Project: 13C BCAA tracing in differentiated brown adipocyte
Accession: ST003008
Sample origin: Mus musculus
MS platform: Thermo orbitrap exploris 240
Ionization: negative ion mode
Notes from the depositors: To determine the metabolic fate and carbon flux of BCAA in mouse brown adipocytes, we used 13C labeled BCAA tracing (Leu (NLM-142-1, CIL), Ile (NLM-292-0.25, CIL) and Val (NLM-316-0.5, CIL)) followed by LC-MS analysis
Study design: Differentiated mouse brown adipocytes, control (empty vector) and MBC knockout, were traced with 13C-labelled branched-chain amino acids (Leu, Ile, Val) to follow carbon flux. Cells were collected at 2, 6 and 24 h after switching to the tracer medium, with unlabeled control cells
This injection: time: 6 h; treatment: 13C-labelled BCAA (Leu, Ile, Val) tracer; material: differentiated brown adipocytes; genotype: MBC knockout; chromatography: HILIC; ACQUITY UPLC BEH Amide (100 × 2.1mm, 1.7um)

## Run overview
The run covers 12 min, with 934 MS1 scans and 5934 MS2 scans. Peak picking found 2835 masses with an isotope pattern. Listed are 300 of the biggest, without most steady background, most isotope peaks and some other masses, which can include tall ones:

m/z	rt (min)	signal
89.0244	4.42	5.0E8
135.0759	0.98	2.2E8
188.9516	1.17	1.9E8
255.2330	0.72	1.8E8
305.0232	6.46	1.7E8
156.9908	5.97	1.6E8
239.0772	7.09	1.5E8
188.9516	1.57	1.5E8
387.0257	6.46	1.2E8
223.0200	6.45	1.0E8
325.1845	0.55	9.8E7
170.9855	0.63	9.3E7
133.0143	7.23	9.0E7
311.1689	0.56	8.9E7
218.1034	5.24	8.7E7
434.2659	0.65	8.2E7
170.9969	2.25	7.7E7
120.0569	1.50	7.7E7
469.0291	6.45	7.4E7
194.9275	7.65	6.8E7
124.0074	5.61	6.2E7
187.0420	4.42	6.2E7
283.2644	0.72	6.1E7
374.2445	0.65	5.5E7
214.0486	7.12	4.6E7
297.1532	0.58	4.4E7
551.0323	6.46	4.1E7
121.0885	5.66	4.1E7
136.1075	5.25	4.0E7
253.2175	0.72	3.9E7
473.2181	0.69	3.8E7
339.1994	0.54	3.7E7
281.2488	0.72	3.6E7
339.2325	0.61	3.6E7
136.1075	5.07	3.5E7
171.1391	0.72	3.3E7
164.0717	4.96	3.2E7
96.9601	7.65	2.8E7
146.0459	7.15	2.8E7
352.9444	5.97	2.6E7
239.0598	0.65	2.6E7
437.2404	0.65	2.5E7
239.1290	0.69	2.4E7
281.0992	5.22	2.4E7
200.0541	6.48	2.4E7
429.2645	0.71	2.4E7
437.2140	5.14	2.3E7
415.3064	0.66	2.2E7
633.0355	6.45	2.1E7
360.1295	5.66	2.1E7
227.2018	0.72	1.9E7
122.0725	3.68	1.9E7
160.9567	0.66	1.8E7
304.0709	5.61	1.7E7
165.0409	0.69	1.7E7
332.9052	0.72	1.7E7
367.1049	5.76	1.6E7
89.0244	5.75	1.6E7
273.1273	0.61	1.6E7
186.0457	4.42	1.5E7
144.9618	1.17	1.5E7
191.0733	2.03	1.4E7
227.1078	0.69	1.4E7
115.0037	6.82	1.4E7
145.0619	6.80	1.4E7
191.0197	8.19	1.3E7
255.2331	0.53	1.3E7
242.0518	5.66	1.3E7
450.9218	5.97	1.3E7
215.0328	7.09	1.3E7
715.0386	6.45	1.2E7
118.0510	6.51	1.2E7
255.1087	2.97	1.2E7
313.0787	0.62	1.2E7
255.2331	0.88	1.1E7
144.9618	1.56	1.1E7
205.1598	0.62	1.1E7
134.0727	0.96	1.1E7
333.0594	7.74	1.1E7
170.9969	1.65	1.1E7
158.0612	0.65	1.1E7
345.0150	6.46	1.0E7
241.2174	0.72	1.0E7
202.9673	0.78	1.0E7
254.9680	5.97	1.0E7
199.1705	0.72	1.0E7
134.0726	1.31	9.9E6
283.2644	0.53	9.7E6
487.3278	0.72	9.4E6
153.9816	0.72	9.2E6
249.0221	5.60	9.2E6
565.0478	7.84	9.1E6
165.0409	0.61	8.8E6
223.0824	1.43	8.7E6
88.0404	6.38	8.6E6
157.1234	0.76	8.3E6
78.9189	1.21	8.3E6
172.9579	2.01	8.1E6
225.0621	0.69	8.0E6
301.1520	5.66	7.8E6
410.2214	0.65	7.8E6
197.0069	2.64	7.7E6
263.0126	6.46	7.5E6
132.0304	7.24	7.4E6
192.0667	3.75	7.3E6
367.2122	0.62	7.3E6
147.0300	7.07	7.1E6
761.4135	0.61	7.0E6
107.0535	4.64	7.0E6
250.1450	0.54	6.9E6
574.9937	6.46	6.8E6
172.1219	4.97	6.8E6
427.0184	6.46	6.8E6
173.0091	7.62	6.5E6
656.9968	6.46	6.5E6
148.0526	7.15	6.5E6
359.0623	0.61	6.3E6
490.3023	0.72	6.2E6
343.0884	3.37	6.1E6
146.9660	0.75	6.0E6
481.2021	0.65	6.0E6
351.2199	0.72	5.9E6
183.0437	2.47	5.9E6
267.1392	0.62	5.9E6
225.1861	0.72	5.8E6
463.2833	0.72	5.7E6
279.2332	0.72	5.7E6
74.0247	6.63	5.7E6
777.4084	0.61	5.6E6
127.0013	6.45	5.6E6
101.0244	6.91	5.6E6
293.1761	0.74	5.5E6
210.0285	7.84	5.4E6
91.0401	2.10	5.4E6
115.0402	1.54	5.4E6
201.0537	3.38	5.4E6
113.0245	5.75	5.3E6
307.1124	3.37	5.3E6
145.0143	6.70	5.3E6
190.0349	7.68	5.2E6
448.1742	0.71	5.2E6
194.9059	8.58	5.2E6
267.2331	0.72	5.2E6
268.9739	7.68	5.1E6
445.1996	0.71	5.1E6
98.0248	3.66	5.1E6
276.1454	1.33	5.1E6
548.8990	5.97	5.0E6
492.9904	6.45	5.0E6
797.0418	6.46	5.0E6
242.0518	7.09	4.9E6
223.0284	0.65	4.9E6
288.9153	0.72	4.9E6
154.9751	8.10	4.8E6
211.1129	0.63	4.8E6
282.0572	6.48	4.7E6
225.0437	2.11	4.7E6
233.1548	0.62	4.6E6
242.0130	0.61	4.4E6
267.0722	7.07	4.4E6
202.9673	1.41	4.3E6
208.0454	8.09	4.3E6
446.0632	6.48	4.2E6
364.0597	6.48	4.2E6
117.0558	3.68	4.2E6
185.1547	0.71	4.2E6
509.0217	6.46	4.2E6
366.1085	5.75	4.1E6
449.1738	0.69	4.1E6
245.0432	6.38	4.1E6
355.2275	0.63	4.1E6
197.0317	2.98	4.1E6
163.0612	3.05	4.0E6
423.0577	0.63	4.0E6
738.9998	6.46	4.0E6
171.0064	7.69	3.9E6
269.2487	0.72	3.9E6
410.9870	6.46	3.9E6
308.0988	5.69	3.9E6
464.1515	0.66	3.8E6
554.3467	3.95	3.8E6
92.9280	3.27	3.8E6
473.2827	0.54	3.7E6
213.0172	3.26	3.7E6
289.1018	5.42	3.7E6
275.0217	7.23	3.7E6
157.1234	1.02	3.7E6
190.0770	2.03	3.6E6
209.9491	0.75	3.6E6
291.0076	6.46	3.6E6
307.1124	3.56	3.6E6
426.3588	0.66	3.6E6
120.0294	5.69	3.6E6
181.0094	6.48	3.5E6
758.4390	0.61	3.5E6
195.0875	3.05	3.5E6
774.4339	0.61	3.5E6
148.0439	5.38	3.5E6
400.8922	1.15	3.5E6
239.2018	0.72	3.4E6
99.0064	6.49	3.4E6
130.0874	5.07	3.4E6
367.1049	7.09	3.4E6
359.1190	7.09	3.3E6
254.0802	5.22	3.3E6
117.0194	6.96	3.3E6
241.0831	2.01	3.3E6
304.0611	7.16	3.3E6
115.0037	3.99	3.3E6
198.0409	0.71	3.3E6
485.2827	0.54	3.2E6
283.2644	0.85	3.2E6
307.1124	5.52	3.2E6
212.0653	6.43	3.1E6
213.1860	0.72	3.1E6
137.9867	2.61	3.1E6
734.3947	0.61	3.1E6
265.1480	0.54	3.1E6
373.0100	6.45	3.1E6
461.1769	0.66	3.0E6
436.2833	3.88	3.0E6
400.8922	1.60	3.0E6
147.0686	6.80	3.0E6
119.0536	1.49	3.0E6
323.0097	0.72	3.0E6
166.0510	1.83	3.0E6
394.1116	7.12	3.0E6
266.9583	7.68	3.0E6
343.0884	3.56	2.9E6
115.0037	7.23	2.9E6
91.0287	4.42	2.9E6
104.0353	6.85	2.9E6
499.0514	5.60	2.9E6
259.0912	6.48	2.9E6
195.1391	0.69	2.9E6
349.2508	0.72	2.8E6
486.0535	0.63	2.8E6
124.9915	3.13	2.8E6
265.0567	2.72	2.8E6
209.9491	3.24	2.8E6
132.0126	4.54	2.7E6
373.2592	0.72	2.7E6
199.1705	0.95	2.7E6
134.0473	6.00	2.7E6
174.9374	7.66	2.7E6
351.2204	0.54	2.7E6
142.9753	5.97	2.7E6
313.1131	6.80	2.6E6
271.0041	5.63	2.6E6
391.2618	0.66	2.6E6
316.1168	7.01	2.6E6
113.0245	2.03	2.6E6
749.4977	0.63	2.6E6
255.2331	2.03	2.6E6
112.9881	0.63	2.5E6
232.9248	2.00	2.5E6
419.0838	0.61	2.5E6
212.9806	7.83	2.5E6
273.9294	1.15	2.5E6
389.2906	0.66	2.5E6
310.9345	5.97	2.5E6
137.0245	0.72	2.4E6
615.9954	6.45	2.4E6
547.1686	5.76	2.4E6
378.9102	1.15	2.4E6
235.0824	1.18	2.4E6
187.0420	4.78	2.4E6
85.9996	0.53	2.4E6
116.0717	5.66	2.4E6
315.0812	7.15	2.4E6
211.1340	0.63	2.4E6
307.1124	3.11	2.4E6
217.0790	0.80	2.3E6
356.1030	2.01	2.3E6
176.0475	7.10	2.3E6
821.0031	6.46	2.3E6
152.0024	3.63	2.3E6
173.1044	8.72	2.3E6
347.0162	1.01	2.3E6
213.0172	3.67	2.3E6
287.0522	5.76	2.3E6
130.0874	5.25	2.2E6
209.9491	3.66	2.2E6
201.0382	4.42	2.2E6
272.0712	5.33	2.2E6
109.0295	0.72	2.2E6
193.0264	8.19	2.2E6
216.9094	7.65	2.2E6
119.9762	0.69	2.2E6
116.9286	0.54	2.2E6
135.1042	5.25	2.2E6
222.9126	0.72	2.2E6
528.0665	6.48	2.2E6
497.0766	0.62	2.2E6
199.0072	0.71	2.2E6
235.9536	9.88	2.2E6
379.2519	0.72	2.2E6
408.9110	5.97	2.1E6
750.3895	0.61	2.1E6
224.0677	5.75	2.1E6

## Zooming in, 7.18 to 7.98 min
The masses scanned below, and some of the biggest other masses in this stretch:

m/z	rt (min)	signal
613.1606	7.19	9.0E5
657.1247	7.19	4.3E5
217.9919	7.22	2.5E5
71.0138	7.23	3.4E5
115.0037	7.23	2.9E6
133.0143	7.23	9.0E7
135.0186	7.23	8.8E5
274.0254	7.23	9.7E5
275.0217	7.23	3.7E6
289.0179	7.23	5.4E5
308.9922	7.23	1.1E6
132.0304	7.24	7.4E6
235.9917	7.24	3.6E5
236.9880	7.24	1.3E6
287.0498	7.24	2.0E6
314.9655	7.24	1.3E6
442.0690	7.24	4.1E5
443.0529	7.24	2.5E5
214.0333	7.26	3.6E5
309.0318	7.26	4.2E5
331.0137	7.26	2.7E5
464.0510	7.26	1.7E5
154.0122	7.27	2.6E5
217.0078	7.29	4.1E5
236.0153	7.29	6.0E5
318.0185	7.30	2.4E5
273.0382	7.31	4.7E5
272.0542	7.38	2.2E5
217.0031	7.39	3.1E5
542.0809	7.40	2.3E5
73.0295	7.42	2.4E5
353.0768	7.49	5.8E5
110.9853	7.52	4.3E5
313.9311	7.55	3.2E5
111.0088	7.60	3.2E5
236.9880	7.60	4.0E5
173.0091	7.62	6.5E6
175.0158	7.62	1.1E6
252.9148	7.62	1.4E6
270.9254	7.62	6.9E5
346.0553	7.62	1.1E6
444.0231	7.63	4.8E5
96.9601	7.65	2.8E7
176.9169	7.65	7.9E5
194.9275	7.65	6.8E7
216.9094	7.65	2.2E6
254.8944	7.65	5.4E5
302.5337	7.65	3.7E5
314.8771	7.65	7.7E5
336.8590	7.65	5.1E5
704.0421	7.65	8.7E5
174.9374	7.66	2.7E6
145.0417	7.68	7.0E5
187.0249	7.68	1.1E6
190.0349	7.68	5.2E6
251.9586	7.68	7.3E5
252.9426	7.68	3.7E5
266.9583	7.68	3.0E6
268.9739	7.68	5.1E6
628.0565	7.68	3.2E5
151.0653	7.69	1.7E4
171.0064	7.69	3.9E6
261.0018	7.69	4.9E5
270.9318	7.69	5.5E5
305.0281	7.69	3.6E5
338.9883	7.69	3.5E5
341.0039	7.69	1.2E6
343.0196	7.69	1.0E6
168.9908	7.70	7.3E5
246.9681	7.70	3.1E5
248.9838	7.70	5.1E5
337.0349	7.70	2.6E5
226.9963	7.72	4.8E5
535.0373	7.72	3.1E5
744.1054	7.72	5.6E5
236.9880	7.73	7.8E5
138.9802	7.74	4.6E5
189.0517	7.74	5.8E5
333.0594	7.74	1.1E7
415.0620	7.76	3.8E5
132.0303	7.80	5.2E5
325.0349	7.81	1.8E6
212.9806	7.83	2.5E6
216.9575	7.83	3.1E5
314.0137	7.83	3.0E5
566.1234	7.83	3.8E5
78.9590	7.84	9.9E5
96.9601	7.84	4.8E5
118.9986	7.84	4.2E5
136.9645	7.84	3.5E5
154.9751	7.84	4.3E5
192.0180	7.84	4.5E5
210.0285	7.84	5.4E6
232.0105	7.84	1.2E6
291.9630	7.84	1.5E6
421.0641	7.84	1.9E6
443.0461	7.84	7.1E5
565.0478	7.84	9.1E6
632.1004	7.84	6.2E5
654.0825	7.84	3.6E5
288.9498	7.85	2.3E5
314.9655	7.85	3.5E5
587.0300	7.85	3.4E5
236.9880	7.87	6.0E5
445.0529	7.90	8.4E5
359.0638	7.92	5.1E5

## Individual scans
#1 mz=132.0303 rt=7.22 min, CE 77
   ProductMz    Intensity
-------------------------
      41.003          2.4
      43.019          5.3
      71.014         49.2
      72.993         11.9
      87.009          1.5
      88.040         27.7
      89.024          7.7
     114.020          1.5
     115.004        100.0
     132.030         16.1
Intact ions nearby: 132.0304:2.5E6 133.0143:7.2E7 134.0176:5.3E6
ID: Composition C4H6NO4-; not identified further. Estimated probability 1.00.
Peak formulas, by exact mass:
  132.030 = C4H6NO4- (precursor)
  115.004 = C4H3O4- loss of NH3
  89.024 = C3H5O3- loss of HNCO
  88.040 = C3H6NO2- loss of CO2
  72.993 = C2HO3- loss of C2H5NO
  71.014 = C3H3O2- loss of CH3NO2
  43.019 = C2H3O- loss of C2H3NO3

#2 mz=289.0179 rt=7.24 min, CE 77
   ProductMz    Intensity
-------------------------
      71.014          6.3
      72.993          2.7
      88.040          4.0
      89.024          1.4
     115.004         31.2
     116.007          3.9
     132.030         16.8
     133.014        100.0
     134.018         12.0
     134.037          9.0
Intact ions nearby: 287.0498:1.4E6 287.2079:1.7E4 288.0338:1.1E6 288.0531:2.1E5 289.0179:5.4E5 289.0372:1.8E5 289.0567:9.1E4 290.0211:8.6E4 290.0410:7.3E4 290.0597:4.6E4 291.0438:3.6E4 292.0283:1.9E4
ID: Tentative composition C10H9O10-. Estimated probability 0.56.
Peak formulas, by exact mass:
  133.014 = C4H5O5- loss of C6H4O5
  115.004 = C4H3O4- loss of C6H6O6
  71.014 = C3H3O2-
Possible structures for C10H10O10 [M-H]- (probability):
  O=CCC1(O)CC(=O)OC(C(=O)O)CC(=O)OOC1=O: 0.09
  1,4,7,10,13-pentaoxacyclopentadecane-2,5,8,11,14-pentone, O=C1COC(=O)COC(=O)COC(=O)COC(=O)CO1: 0.04
  none of these: 0.87

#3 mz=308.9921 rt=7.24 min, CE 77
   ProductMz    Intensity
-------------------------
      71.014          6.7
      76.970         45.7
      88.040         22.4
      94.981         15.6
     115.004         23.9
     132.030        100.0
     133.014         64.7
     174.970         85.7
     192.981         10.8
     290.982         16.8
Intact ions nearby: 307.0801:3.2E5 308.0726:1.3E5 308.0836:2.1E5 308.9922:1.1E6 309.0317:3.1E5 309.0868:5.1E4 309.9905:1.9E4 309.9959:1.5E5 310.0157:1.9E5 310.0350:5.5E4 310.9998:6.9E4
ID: Tentative composition C9H9O10S-. Estimated probability 0.51.
Peak formulas, by exact mass:
  290.982 = C9H7O9S- loss of H2O
  192.981 = C5H5O6S- loss of C4H4O4
  174.970 = C5H3O5S- loss of C4H6O5
  133.014 = C4H5O5- loss of C5H4O5S
  115.004 = C4H3O4- loss of C5H6O6S
  94.981 = CH3O3S-
  76.970 = CHO2S-
  71.014 = C3H3O2-

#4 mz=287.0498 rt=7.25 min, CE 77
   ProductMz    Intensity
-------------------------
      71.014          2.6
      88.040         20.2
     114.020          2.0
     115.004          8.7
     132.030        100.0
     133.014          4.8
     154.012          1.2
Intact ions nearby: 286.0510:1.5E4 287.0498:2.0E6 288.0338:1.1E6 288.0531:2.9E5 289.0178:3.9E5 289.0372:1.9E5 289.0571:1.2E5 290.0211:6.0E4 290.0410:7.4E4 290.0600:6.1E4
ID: Comes out with scan 1, and together they fit one molecule, C4H7NO4, as [M-H]- there and [2M+Na-2H]- here. From this scan alone: Fragments with one fitting formula: 115.004 C4H3O4-, 88.040 C3H6NO2-. No formula scored well. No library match.

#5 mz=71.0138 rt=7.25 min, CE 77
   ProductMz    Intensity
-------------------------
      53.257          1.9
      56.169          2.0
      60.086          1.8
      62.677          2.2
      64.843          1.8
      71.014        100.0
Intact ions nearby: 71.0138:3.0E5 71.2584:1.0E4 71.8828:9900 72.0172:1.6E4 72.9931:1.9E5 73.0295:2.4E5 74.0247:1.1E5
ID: Composition C3H3O2-; not identified further. A better scan would help confirm this.

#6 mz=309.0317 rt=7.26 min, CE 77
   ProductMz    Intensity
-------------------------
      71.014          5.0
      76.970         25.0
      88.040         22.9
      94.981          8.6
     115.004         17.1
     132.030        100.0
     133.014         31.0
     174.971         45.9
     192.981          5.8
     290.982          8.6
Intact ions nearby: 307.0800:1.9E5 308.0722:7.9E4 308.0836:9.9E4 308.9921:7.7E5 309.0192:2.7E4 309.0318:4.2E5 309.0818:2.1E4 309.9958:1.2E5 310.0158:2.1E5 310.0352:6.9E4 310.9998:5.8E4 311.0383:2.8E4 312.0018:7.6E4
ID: Fragments with one fitting formula: 88.040 C3H6NO2-. No formula scored well. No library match. The spectrum may be mixed.

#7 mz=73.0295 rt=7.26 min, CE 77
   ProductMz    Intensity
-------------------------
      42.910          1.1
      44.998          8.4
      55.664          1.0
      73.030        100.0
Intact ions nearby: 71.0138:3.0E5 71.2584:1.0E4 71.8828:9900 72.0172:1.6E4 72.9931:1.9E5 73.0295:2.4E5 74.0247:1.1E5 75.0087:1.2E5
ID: Composition C3H5O2-; not identified further. Estimated probability 1.00.
Peak formulas, by exact mass:
  73.030 = C3H5O2- (precursor)
  44.998 = CHO2- loss of C2H4
Possible structures (probability):
  propionate, CCC(=O)O as [M-H]-: 0.10
  Hydroxyacetone, CC(=O)CO as [M-H]-: 0.04
  Methyl acetate, COC(C)=O as [M-H]-: 0.03
  Glycerol, OCC(O)CO as [M-H-H2O]-: 0.03
  none of these: 0.80

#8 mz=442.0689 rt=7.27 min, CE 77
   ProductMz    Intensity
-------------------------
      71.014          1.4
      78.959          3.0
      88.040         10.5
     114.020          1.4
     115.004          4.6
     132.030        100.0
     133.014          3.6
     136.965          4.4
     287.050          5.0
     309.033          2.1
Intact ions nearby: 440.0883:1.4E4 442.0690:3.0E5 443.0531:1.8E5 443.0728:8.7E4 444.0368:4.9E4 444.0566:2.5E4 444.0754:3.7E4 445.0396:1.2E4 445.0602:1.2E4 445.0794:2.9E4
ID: Fragments with one fitting formula: 88.040 C3H6NO2-. Formula candidates: C21H17NO8P-, score 0.16. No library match.

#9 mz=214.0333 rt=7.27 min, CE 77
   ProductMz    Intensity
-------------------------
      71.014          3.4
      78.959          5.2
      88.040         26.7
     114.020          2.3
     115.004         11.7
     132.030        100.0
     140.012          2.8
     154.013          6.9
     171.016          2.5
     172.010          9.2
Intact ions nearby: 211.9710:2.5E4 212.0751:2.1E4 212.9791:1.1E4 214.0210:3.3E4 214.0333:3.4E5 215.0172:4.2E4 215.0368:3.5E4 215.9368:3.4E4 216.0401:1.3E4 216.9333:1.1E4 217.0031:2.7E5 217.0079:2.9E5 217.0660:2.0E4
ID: Appears at about the same time as scan 1, and together they fit one molecule, C4H7NO4, as [M-H]- there and [M-H+CH3COONa]- here. From this scan alone: [M-H+HCOONa]- of C5H9NO4, probably glutamic acid, NC(CCC(=O)O)C(=O)O. Estimated probability 0.82. Class: Carboxylic acids and derivatives. Another ion of the same compound would help confirm this.
Peak formulas, by exact mass:
  154.013 = C4H5NNaO4- loss of C2H4O2
  132.030 = C4H6NO4- loss of C2H3NaO2
  115.004 = C4H3O4- loss of C2H6NNaO2
  88.040 = C3H6NO2- loss of C3H3NaO4

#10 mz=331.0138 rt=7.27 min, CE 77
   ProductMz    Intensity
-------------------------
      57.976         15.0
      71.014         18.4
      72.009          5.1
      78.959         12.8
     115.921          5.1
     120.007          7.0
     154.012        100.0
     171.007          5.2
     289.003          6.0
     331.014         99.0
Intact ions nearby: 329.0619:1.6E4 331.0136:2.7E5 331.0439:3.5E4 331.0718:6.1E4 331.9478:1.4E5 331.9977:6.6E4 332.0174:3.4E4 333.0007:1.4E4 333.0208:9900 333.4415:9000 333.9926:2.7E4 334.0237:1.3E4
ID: Formula candidates: C12H13O7P2-, score 0.55. If right, neutral C12H14O7P2, [M-H]-. Under C12H13O7P2-: peaks explained: 289.003 C10H11O6P2-, 78.959 O3P-, 71.014 C3H3O2-. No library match.

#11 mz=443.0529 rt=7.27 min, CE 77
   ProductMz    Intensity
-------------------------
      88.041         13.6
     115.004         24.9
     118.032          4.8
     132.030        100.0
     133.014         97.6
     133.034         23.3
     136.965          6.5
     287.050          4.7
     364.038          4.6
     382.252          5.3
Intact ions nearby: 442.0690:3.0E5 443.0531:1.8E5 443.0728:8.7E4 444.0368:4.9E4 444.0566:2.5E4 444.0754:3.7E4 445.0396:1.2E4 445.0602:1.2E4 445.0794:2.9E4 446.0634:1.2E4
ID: Fragments with one fitting formula: 115.004 C4H3O4-, 88.041 C3H6NO2-. No formula scored well. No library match.

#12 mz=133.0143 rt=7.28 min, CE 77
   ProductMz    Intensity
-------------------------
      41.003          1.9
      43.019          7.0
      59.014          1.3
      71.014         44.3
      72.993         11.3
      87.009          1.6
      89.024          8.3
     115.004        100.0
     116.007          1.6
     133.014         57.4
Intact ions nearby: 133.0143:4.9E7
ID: [M-H]- of Malic acid (C4H6O5); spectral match. O=C(O)CC(O)C(=O)O. Belongs to Organic acids and derivatives > Hydroxy acids and derivatives.
Peak formulas, by exact mass:
  133.014 = C4H5O5- (precursor)
  115.004 = C4H3O4- loss of H2O
  89.024 = C3H5O3- loss of CO2
  87.009 = C3H3O3- loss of CH2O2
  72.993 = C2HO3- loss of C2H4O2
  71.014 = C3H3O2- loss of CH2O3
  59.014 = C2H3O2- acetate or sugar cross-ring ion
  43.019 = C2H3O- loss of C2H2O4
  41.003 = C2HO- loss of C2H4O4

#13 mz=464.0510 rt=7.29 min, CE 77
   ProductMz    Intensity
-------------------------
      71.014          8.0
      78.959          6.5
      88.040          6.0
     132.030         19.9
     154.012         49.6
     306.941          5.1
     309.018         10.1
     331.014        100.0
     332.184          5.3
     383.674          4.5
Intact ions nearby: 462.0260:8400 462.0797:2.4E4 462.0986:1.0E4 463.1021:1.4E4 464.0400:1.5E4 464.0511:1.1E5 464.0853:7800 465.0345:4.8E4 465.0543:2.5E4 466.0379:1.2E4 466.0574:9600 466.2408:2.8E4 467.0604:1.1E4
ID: Fragments with one fitting formula: 88.040 C3H6NO2-, 71.014 C3H3O2-. No formula scored well. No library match.

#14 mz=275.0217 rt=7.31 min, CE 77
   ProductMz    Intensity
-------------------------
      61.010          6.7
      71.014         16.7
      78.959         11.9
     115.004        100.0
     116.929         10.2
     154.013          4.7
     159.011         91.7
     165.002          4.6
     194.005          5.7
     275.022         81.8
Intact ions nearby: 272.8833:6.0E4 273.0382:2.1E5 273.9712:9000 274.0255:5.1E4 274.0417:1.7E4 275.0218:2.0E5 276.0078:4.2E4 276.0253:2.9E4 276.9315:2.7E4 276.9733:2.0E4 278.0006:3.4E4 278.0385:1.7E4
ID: Fragments with one fitting formula: 115.004 C4H3O4-, 71.014 C3H3O2-. No formula scored well. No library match.

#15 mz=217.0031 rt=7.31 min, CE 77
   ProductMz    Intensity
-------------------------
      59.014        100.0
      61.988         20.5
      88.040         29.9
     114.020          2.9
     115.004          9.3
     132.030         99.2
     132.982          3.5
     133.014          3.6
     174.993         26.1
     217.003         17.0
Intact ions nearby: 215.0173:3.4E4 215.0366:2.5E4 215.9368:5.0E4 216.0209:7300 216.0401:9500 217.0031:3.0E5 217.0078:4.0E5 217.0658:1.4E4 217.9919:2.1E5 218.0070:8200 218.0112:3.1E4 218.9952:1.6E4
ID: Fragments with one fitting formula: 115.004 C4H3O4-, 59.014 C2H3O2-. No formula scored well. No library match. The spectrum may be mixed.

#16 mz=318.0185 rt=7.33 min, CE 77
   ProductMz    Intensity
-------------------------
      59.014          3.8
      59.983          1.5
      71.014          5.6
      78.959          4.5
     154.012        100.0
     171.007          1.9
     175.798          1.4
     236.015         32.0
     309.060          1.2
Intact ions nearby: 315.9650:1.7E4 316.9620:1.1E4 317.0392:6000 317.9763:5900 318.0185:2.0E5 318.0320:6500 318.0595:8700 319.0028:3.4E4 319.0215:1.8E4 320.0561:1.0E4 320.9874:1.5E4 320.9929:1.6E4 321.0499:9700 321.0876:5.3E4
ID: Likely salt cluster ion: C8H9NO6F3Na2-. Estimated probability 0.85.

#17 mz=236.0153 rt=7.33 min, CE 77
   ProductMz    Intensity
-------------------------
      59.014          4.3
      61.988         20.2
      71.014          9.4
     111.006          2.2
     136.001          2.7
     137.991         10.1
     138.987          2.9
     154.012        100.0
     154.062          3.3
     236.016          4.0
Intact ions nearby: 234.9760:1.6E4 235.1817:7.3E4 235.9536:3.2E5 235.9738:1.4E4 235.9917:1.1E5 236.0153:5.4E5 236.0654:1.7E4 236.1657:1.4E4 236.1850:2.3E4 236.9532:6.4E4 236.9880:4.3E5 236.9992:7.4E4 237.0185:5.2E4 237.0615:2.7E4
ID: Likely salt cluster ion: C6H6NO4F3Na-. Estimated probability 0.97.

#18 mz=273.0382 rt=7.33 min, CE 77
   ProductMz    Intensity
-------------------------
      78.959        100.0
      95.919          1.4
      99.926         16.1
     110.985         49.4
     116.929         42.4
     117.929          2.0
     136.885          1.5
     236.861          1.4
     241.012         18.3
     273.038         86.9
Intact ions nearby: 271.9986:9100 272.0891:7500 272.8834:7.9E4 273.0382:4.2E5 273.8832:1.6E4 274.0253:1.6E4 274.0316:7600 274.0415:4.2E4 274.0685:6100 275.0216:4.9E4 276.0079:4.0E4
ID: C7H14O9P-; most likely C7H15O9P as [M-H]-. No structure assigned. Estimated probability 0.99.
Peak formulas, by exact mass:
  273.038 = C7H14O9P- (precursor)
  241.012 = C6H10O8P- loss of CH4O
  110.985 = CH4O4P- loss of C6H10O5
  78.959 = O3P- loss of C7H14O6
Possible structures for C7H15O9P [M-H]- (probability):
  COP(=O)(O)OC1C(O)C(O)C(O)C(O)C1O: 0.39
  COP(=O)(O)OC1OC(CO)C(O)C(O)C1O: 0.19
  COP(=O)(O)OCC1OC(O)C(O)C(O)C1O: 0.04
  none of these: 0.38

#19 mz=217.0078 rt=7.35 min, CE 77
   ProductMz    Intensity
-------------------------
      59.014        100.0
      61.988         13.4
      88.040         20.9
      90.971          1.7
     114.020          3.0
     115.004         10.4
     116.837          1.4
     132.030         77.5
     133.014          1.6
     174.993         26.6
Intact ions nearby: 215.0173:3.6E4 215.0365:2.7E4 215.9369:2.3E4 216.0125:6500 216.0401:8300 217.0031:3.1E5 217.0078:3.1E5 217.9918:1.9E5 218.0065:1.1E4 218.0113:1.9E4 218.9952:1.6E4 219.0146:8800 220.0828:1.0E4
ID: No formula scored well. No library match. The spectrum may be mixed.

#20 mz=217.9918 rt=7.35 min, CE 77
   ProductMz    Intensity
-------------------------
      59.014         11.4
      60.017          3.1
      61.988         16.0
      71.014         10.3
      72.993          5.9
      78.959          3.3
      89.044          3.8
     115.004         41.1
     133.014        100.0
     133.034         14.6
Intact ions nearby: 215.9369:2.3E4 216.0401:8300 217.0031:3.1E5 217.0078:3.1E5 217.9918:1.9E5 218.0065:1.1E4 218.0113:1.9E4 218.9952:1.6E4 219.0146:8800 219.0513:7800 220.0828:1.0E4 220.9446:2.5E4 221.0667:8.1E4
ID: No formula scored well. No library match.

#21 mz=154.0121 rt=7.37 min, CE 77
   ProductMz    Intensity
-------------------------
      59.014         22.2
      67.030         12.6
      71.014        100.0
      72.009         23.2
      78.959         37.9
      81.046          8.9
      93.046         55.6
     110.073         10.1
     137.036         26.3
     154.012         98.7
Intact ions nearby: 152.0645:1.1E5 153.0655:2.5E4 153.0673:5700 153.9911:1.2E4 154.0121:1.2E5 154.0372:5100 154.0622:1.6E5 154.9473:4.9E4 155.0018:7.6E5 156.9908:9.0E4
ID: Comes out with scan 1, and the two masses fit one molecule, C4H7NO4, as [M-H]- there and [M+Na-2H]- here. [M+Na-2H]- of C4H7NO4, probably Aspartic acid, NC(CC(=O)O)C(=O)O. Another ion of the same compound would help confirm this. Estimated probability 0.88. The spectrum may be mixed.
Peak formulas, by exact mass:
  154.012 = C4H5NNaO4- (precursor)
  72.009 = C2H2NO2- loss of C2H3NaO2
  71.014 = C3H3O2- loss of CH2NNaO2
  59.014 = C2H3O2- acetate or sugar cross-ring ion

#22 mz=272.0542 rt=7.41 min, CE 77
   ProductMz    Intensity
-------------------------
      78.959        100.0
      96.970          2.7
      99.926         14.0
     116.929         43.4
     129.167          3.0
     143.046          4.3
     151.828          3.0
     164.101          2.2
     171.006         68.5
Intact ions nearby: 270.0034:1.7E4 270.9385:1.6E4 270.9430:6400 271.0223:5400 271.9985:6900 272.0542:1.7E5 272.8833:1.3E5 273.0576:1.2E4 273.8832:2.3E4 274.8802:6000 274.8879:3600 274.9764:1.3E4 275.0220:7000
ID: C7H15NO8P-; most likely C7H16NO8P as [M-H]-. No structure assigned. Estimated probability 0.96.
Peak formulas, by exact mass:
  171.006 = C3H8O6P- loss of C4H7NO2
  78.959 = O3P- loss of C7H15NO5

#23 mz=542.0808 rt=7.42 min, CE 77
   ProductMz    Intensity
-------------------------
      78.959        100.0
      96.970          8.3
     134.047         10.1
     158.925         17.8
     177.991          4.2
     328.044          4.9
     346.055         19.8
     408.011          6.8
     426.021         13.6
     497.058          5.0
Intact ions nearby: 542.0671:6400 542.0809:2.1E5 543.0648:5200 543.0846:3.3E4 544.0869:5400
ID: C14H22N7O12P2-; most likely C14H23N7O12P2 as [M-H]-. No structure assigned. Estimated probability 0.91. Class: Purine nucleotides.
Peak formulas, by exact mass:
  497.058 = C13H19N6O11P2- loss of CH3NO
  177.991 = C4H5NO5P-
  134.047 = C5H4N5-
  96.970 = H2O4P-
  78.959 = O3P-

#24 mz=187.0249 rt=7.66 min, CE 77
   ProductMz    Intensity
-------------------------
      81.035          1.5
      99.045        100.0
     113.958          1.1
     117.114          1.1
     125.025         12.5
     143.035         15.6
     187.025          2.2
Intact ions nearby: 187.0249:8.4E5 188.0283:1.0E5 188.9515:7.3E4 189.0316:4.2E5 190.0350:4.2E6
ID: Composition C7H7O6-; not identified further. Estimated probability 1.00.
Peak formulas, by exact mass:
  187.025 = C7H7O6- (precursor)
  143.035 = C6H7O4- loss of CO2
  125.025 = C6H5O3- loss of CH2O3
  99.045 = C5H7O2- loss of C2O4

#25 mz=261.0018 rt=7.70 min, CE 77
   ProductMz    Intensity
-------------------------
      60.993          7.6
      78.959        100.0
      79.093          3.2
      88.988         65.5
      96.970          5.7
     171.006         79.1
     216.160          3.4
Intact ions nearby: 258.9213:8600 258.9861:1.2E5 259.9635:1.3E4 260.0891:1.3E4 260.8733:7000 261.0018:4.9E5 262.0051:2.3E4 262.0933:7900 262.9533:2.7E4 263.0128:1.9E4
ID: Tentative composition C5H10O10P-. Estimated probability 0.53.
Peak formulas, by exact mass:
  171.006 = C3H8O6P- loss of C2H2O4
  96.970 = H2O4P- loss of C5H8O6
  88.988 = C2HO4- loss of C3H9O6P
  78.959 = O3P- loss of C5H10O7
  60.993 = CHO3-

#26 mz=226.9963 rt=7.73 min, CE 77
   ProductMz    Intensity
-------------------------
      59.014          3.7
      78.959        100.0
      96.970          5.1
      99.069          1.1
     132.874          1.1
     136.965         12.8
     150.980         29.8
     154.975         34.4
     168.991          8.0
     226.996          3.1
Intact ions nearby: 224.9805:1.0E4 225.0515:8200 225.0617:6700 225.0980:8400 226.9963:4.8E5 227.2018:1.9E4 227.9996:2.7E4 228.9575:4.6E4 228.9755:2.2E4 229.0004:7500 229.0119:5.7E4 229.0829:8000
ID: C5H8O8P-; most likely C5H9O8P as [M-H]-. No structure assigned. Estimated probability 0.99.
Peak formulas, by exact mass:
  226.996 = C5H8O8P- (precursor)
  168.991 = C3H6O6P- loss of C2H2O2
  154.975 = C2H4O6P- loss of C3H4O2
  150.980 = C3H4O5P- loss of C2H4O3
  136.965 = C2H2O5P- loss of C3H6O3
  96.970 = H2O4P- loss of C5H6O4
  78.959 = O3P- loss of C5H8O5

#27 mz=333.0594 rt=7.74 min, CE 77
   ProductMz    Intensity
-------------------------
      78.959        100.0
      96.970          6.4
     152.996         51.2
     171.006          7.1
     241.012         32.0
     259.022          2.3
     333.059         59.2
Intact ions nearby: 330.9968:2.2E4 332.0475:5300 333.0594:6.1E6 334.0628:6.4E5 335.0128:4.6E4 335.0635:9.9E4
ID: Composition C9H18O11P-; not identified further. Estimated probability 1.00. Class: Glycerophospholipids.
Peak formulas, by exact mass:
  333.059 = C9H18O11P- (precursor)
  241.012 = C6H10O8P- loss of C3H8O3
  171.006 = C3H8O6P- loss of C6H10O5
  152.996 = C3H6O5P- loss of C6H12O6
  96.970 = H2O4P-
  78.959 = O3P-

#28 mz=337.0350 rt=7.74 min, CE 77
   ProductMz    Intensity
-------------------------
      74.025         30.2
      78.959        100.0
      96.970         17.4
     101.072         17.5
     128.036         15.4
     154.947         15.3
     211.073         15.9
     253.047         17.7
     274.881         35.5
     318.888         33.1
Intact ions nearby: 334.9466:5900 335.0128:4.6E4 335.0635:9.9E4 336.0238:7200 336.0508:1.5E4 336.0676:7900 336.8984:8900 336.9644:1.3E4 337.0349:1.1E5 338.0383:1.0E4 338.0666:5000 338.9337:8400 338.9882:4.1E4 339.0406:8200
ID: Fragments with one fitting formula: 101.072 C4H9N2O-, 74.025 C2H4NO2-. No formula scored well. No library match.

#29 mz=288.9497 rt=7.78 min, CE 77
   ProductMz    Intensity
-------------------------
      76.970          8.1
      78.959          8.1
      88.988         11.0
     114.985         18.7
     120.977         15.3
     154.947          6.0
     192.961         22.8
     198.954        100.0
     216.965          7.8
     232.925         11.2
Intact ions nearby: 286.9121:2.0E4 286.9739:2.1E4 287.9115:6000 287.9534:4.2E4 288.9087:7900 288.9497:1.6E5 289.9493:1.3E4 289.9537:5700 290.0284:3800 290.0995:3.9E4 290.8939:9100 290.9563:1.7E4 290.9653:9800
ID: Reads as inorganic or metal-containing ion. Estimated probability 0.80.

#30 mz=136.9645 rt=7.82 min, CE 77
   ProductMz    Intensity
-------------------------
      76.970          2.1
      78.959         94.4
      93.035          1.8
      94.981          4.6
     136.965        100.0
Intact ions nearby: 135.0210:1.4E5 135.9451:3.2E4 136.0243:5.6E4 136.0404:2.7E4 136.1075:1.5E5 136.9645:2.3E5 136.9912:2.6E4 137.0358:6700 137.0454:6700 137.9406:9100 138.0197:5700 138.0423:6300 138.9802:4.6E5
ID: Tentative composition C2H2O5P-. Estimated probability 0.72.
Peak formulas, by exact mass:
  136.965 = C2H2O5P- (precursor)
  78.959 = O3P- loss of C2H2O2
Possible structures for C2H3O5P [M-H]- (probability):
  O=C1COP(=O)(O)O1 (in silico): 0.11
  none of these: 0.89

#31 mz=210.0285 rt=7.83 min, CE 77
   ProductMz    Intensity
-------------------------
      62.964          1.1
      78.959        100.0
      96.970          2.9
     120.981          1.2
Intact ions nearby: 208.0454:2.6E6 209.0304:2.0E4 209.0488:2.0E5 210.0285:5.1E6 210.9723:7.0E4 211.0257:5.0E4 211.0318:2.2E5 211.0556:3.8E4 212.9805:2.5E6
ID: [M-H]- of C4H10N3O5P, probably Phosphocreatine, CN(CC(=O)O)C(=N)NP(=O)(O)O. Estimated probability 0.75. Class: Carboxylic acids and derivatives.
Peak formulas, by exact mass:
  78.959 = O3P- metaphosphate
Possible structures for C4H10N3O5P [M-H]- (probability):
  Phosphocreatine, CN(CC(=O)O)C(=N)NP(=O)(O)O: 0.75
  none of these: 0.25

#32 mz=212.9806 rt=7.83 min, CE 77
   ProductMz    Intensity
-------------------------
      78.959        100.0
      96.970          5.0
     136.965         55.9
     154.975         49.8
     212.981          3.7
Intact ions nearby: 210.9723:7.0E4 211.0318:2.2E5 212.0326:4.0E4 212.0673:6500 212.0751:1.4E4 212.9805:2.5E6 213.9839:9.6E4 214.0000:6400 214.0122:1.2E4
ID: C4H6O8P-; most likely C4H7O8P as [M-H]-. No structure assigned. Estimated probability 1.00. Class: Organic phosphoric acids and derivatives.
Peak formulas, by exact mass:
  212.981 = C4H6O8P- (precursor)
  154.975 = C2H4O6P- loss of C2H2O2
  136.965 = C2H2O5P- loss of C2H4O3
  96.970 = H2O4P- loss of C4H4O4
  78.959 = O3P- loss of C4H6O5
Possible structures for C4H7O8P [M-H]- (probability):
  2-[carboxymethoxy(hydroxy)phosphoryl]oxyacetic acid, O=C(O)COP(=O)(O)OCC(=O)O: 0.49
  [hydroxy-(2-hydroxyacetyl)oxyphosphoryl] 2-hydroxyacetate, O=C(CO)OP(=O)(O)OC(=O)CO: 0.22
  none of these: 0.29

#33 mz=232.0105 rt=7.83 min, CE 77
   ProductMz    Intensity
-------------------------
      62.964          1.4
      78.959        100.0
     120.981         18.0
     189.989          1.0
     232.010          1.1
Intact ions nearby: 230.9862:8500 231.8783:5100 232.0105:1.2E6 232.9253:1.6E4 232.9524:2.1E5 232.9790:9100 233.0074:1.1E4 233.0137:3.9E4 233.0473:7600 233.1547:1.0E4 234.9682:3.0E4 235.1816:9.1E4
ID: Appears at about the same time as scan 31, and together they fit one molecule, C4H10N3O5P, as [M-H]- there and [M+Na-2H]- here. [M+Na-2H]- of C4H10N3O5P, probably Phosphocreatine, CN(CC(=O)O)C(=N)NP(=O)(O)O. Estimated probability 0.80. Class: Carboxylic acids and derivatives. Another ion of the same compound would help confirm this.
Peak formulas, by exact mass:
  232.010 = C4H8N3NaO5P- (precursor)
  78.959 = O3P- metaphosphate

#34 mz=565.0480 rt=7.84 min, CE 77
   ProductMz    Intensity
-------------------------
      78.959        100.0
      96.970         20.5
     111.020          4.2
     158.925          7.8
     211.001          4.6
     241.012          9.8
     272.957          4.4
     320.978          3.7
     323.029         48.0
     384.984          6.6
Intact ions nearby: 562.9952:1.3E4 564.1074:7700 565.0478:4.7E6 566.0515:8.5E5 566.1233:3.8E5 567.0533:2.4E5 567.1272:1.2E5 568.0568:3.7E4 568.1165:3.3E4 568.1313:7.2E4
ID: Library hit: Uridine diphosphate glucose; C15H24N2O17P2; [M-H]-; O=c1ccn(C2OC(COP(=O)(O)OP(=O)(O)OC3OC(CO)C(O)C(O)C3O)C(O)C2O)c(=O)[nH]1. A positional isomer or stereoisomer could give the same spectrum. (Nucleosides, nucleotides, and analogues / Pyrimidine nucleotides).
Peak formulas, by exact mass:
  384.984 = C9H11N2O11P2- loss of C6H12O6
  323.029 = C9H12N2O9P-
  320.978 = C6H11O11P2-
  272.957 = C5H7O9P2-
  241.012 = C6H10O8P-
  211.001 = C5H8O7P-
  111.020 = C4H3N2O2-
  96.970 = H2O4P-
  78.959 = O3P-

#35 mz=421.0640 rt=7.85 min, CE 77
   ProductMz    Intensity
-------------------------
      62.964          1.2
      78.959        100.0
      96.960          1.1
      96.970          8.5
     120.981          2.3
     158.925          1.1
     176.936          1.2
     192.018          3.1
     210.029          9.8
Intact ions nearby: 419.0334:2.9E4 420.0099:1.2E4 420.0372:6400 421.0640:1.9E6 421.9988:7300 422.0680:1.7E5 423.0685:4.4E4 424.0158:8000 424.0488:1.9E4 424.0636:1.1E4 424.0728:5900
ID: Comes out with scan 31, and the two masses fit one molecule, C4H10N3O5P, as [M-H]- there and [2M-H]- here. From this scan alone: Reads as inorganic or metal-containing ion. Estimated probability 0.80.

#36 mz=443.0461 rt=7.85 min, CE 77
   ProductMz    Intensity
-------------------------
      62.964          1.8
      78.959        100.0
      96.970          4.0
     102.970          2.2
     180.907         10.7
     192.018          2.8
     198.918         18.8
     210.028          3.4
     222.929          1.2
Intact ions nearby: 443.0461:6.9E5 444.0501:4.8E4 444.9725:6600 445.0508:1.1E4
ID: Comes out with scan 31, and together they fit one molecule, C4H10N3O5P, as [M-H]- there and [2M+Na-2H]- here. Going by this scan only: Reads as inorganic or metal-containing ion. Estimated probability 0.80.

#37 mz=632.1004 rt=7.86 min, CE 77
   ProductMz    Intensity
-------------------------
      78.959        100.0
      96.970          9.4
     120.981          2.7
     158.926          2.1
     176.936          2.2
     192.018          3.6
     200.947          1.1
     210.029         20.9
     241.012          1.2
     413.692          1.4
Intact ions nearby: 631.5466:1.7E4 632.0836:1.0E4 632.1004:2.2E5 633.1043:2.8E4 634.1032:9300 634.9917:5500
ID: Reads as inorganic or metal-containing ion. Estimated probability 0.80.

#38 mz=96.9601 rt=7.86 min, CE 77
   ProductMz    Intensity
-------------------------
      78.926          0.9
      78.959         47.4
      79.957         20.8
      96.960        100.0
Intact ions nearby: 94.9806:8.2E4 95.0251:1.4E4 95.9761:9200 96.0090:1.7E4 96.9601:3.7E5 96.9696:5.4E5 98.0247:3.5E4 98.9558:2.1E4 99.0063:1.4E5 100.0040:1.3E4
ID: Reads as inorganic or metal-containing ion. A better scan would help confirm this. Estimated probability 0.78. The spectrum may be mixed.

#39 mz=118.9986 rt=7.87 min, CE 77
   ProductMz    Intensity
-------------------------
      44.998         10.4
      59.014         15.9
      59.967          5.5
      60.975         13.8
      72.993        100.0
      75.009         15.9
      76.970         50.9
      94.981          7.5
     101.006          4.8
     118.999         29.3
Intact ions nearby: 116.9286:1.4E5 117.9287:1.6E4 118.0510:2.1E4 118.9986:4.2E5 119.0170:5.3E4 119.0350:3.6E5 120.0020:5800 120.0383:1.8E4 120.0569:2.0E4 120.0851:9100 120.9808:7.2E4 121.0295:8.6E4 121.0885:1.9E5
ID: Composition C3H3O5-; not identified further. Estimated probability 1.00.
Peak formulas, by exact mass:
  118.999 = C3H3O5- (precursor)
  75.009 = C2H3O3- loss of CO2
  72.993 = C2HO3- loss of CH2O2
  44.998 = CHO2- loss of C2H2O3

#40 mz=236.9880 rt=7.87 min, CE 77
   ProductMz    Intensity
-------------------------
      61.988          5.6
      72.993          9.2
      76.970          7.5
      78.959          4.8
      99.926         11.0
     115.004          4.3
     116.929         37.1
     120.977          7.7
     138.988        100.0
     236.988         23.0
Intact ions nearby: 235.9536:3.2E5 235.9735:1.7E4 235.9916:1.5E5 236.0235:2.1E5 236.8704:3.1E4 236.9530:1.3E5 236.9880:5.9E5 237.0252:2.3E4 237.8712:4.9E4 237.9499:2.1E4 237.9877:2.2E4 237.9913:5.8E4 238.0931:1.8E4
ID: Reads as inorganic or metal-containing ion. Estimated probability 0.80.

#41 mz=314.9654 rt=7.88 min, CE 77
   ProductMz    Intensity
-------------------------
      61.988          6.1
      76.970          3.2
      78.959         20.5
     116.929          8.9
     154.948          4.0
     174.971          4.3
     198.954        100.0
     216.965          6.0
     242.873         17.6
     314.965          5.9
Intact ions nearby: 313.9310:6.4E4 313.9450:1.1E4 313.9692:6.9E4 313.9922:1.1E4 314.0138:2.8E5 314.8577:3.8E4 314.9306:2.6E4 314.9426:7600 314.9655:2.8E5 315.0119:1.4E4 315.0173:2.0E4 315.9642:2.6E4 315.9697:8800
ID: Reads as inorganic or metal-containing ion. Estimated probability 0.80.

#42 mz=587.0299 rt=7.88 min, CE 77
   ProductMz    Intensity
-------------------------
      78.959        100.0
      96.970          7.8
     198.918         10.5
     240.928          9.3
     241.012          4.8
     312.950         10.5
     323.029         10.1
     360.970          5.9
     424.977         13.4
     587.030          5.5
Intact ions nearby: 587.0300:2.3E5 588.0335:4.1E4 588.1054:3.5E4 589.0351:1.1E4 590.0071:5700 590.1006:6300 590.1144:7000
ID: Comes out with scan 34, and together they fit one molecule, C15H24N2O17P2, as [M-H]- there and [M+Na-2H]- here. [M+Na-2H]- of C15H24N2O17P2; probably Uridine diphosphate glucose, O=c1nc(O)ccn1C1OC(COP(=O)(O)OP(=O)(O)OC2OC(CO)C(O)C(O)C2O)C(O)C1O or a near isomer. Estimated probability 0.83. Class: Pyrimidine nucleotides. Another ion of the same compound would help confirm this.
Peak formulas, by exact mass:
  587.030 = C15H22N2NaO17P2- (precursor)
  240.928 = C2H4NaO8P2-
  96.970 = H2O4P-
  78.959 = O3P-

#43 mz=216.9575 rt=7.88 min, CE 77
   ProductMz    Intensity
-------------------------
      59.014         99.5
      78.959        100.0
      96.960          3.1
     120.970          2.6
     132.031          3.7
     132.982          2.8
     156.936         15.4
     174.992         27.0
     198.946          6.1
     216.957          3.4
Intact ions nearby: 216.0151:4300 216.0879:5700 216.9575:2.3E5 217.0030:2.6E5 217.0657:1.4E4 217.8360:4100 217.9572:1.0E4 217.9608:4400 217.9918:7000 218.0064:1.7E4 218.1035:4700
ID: Reads as inorganic or metal-containing ion. Estimated probability 0.80. The spectrum may be mixed.

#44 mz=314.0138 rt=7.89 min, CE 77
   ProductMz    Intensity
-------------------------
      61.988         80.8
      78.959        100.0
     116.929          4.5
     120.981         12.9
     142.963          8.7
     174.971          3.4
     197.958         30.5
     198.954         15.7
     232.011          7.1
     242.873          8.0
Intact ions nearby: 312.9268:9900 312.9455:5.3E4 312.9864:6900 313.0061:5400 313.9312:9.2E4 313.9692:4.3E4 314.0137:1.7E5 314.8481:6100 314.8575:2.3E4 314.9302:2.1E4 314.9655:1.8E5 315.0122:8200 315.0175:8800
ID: Reads as inorganic or metal-containing ion. Estimated probability 0.80.

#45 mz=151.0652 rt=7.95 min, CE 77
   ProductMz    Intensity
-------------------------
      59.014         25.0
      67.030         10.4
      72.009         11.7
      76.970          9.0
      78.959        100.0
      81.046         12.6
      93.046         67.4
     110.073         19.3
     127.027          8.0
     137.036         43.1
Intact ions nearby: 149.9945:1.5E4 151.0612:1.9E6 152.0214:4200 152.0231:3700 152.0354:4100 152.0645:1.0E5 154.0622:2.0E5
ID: Fragments with one fitting formula: 72.009 C2H2NO2-. No formula scored well. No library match. The spectrum may be mixed.

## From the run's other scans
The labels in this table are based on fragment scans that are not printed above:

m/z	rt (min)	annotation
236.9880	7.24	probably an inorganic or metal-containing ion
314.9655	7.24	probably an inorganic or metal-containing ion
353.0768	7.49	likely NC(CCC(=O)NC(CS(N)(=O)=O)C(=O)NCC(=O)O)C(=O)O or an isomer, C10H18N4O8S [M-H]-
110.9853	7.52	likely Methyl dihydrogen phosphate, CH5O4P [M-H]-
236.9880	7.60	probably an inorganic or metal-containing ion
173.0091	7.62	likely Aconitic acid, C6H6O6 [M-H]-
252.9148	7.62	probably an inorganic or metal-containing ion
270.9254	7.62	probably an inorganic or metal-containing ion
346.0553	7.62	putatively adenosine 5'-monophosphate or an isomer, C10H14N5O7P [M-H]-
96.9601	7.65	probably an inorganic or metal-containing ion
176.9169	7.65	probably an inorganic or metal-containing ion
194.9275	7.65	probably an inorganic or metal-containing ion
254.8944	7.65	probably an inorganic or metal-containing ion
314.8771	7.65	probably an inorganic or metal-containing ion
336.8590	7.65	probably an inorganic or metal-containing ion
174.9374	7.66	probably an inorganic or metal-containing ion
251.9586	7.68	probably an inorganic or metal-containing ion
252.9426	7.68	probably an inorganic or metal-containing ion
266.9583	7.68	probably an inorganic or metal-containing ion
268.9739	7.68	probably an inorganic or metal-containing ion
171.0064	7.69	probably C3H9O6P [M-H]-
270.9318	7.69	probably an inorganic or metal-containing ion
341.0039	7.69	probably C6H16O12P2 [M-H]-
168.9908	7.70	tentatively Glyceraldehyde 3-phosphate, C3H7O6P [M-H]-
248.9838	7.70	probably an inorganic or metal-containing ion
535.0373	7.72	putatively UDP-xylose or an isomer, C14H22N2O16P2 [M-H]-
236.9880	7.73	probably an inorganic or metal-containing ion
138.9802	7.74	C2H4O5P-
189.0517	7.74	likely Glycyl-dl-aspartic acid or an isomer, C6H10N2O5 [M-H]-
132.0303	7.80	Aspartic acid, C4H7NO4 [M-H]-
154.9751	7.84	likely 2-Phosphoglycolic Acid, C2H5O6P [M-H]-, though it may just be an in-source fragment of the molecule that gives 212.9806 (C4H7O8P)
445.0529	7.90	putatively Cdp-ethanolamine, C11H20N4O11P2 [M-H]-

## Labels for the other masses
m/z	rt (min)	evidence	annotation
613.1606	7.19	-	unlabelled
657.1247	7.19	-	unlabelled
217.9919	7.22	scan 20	unlabelled
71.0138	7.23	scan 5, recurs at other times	probably C3H3O2- (perhaps background, or a peak's tail)
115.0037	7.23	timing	probably [M-H-H2O]- of the molecule that gives 133.0143 (putatively Malic acid)
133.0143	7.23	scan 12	putatively Malic acid, C4H6O5 [M-H]-
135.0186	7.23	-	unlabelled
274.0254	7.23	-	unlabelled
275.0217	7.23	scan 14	unlabelled
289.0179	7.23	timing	probably [2M+Na-2H]- of the molecule that gives 133.0143 (putatively Malic acid)
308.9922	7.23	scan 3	tentatively C9H9O10S-
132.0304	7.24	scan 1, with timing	probably [M-H]- of the molecule that gives 154.0122 (likely Aspartic acid)
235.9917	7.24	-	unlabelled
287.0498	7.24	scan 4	unlabelled
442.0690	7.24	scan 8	unlabelled
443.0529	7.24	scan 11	unlabelled
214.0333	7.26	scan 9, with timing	likely glutamic acid, C5H9NO4 [M-H+HCOONa]-, though it may just be [M-H+CH3COONa]- of the molecule that gives 154.0122 (likely Aspartic acid)
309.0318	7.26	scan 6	unlabelled
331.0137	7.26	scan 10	unlabelled
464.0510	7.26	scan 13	unlabelled
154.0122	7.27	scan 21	likely Aspartic acid, C4H7NO4 [M+Na-2H]- (the spectrum may be mixed)
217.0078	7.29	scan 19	unlabelled
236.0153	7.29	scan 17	probably a salt cluster ion
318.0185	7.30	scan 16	probably a salt cluster ion
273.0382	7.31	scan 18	probably C7H15O9P [M-H]-
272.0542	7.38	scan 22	probably C7H16NO8P [M-H]-
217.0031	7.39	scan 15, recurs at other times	unlabelled (perhaps background, or a peak's tail)
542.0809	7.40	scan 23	probably C14H23N7O12P2 [M-H]-
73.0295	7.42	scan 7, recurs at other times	C3H5O2- (perhaps background, or a peak's tail)
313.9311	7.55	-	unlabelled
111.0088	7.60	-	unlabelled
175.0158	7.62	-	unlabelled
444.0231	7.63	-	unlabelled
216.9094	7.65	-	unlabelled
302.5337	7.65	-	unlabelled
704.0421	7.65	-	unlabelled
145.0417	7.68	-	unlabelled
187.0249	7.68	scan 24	C7H7O6-
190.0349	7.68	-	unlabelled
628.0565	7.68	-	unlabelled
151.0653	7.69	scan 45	unlabelled
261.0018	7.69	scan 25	tentatively C5H10O10P-
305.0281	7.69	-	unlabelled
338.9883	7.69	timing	probably [2M-H]- of the molecule that gives 168.9908 (tentatively Glyceraldehyde 3-phosphate)
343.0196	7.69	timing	probably [2M-H]- of the molecule that gives 171.0064 (C3H9O6P)
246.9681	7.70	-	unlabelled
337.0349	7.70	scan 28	unlabelled
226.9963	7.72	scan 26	probably C5H9O8P [M-H]-
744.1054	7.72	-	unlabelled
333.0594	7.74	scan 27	C9H18O11P-
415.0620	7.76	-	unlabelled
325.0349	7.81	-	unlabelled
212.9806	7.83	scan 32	probably C4H7O8P [M-H]-
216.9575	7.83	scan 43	probably an inorganic or metal-containing ion
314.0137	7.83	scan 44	probably an inorganic or metal-containing ion
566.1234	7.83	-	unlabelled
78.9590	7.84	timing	probably an in-source fragment of the molecule that gives 565.0478 (putatively Uridine diphosphate glucose or an isomer)
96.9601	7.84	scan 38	probably an inorganic or metal-containing ion
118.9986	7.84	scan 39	C3H3O5-
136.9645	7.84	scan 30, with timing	C2H2O5P-, probably an in-source fragment of the molecule that gives 212.9806 (C4H7O8P)
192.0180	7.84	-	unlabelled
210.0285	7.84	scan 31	likely Phosphocreatine, C4H10N3O5P [M-H]-
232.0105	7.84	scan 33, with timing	probably [M+Na-2H]- of the molecule that gives 210.0285 (likely Phosphocreatine)
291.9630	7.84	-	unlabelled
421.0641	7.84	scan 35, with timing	probably [2M-H]- of the molecule that gives 210.0285 (likely Phosphocreatine)
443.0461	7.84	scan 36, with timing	probably [2M+Na-2H]- of the molecule that gives 210.0285 (likely Phosphocreatine)
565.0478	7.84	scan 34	putatively Uridine diphosphate glucose or an isomer, C15H24N2O17P2 [M-H]-
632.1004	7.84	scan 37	probably an inorganic or metal-containing ion
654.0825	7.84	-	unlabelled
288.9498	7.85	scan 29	probably an inorganic or metal-containing ion
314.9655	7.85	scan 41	probably an inorganic or metal-containing ion
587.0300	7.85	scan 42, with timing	probably [M+Na-2H]- of the molecule that gives 565.0478 (putatively Uridine diphosphate glucose or an isomer)
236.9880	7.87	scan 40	probably an inorganic or metal-containing ion
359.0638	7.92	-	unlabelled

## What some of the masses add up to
- At 7.23 min, 3 masses probably come from one molecule, putatively Malic acid (C4H6O5): 133.0143 [M-H]-, 115.0037 [M-H-H2O]- and 289.0179 [2M+Na-2H]-.
- At 7.27 min, 2 masses probably come from one molecule, likely Aspartic acid (C4H7NO4): 154.0122 [M+Na-2H]- and 132.0304 [M-H]-.
- At 7.69 min, 2 masses probably come from one molecule, C3H9O6P: 171.0064 [M-H]- and 343.0196 [2M-H]-.
- At 7.70 min, 2 masses probably come from one molecule, tentatively Glyceraldehyde 3-phosphate (C3H7O6P): 168.9908 [M-H]- and 338.9883 [2M-H]-.
- At 7.83 min, 2 masses probably come from one molecule, C4H7O8P: 212.9806 [M-H]- and 136.9645 fragment.
- At 7.84 min, 3 masses probably come from one molecule, putatively Uridine diphosphate glucose or an isomer (C15H24N2O17P2): 565.0478 [M-H]-, 587.0300 [M+Na-2H]- and 78.9590 fragment.
- At 7.84 min, 4 masses probably come from one molecule, likely Phosphocreatine (C4H10N3O5P): 210.0285 [M-H]-, 232.0105 [M+Na-2H]-, 421.0641 [2M-H]- and 443.0461 [2M+Na-2H]-.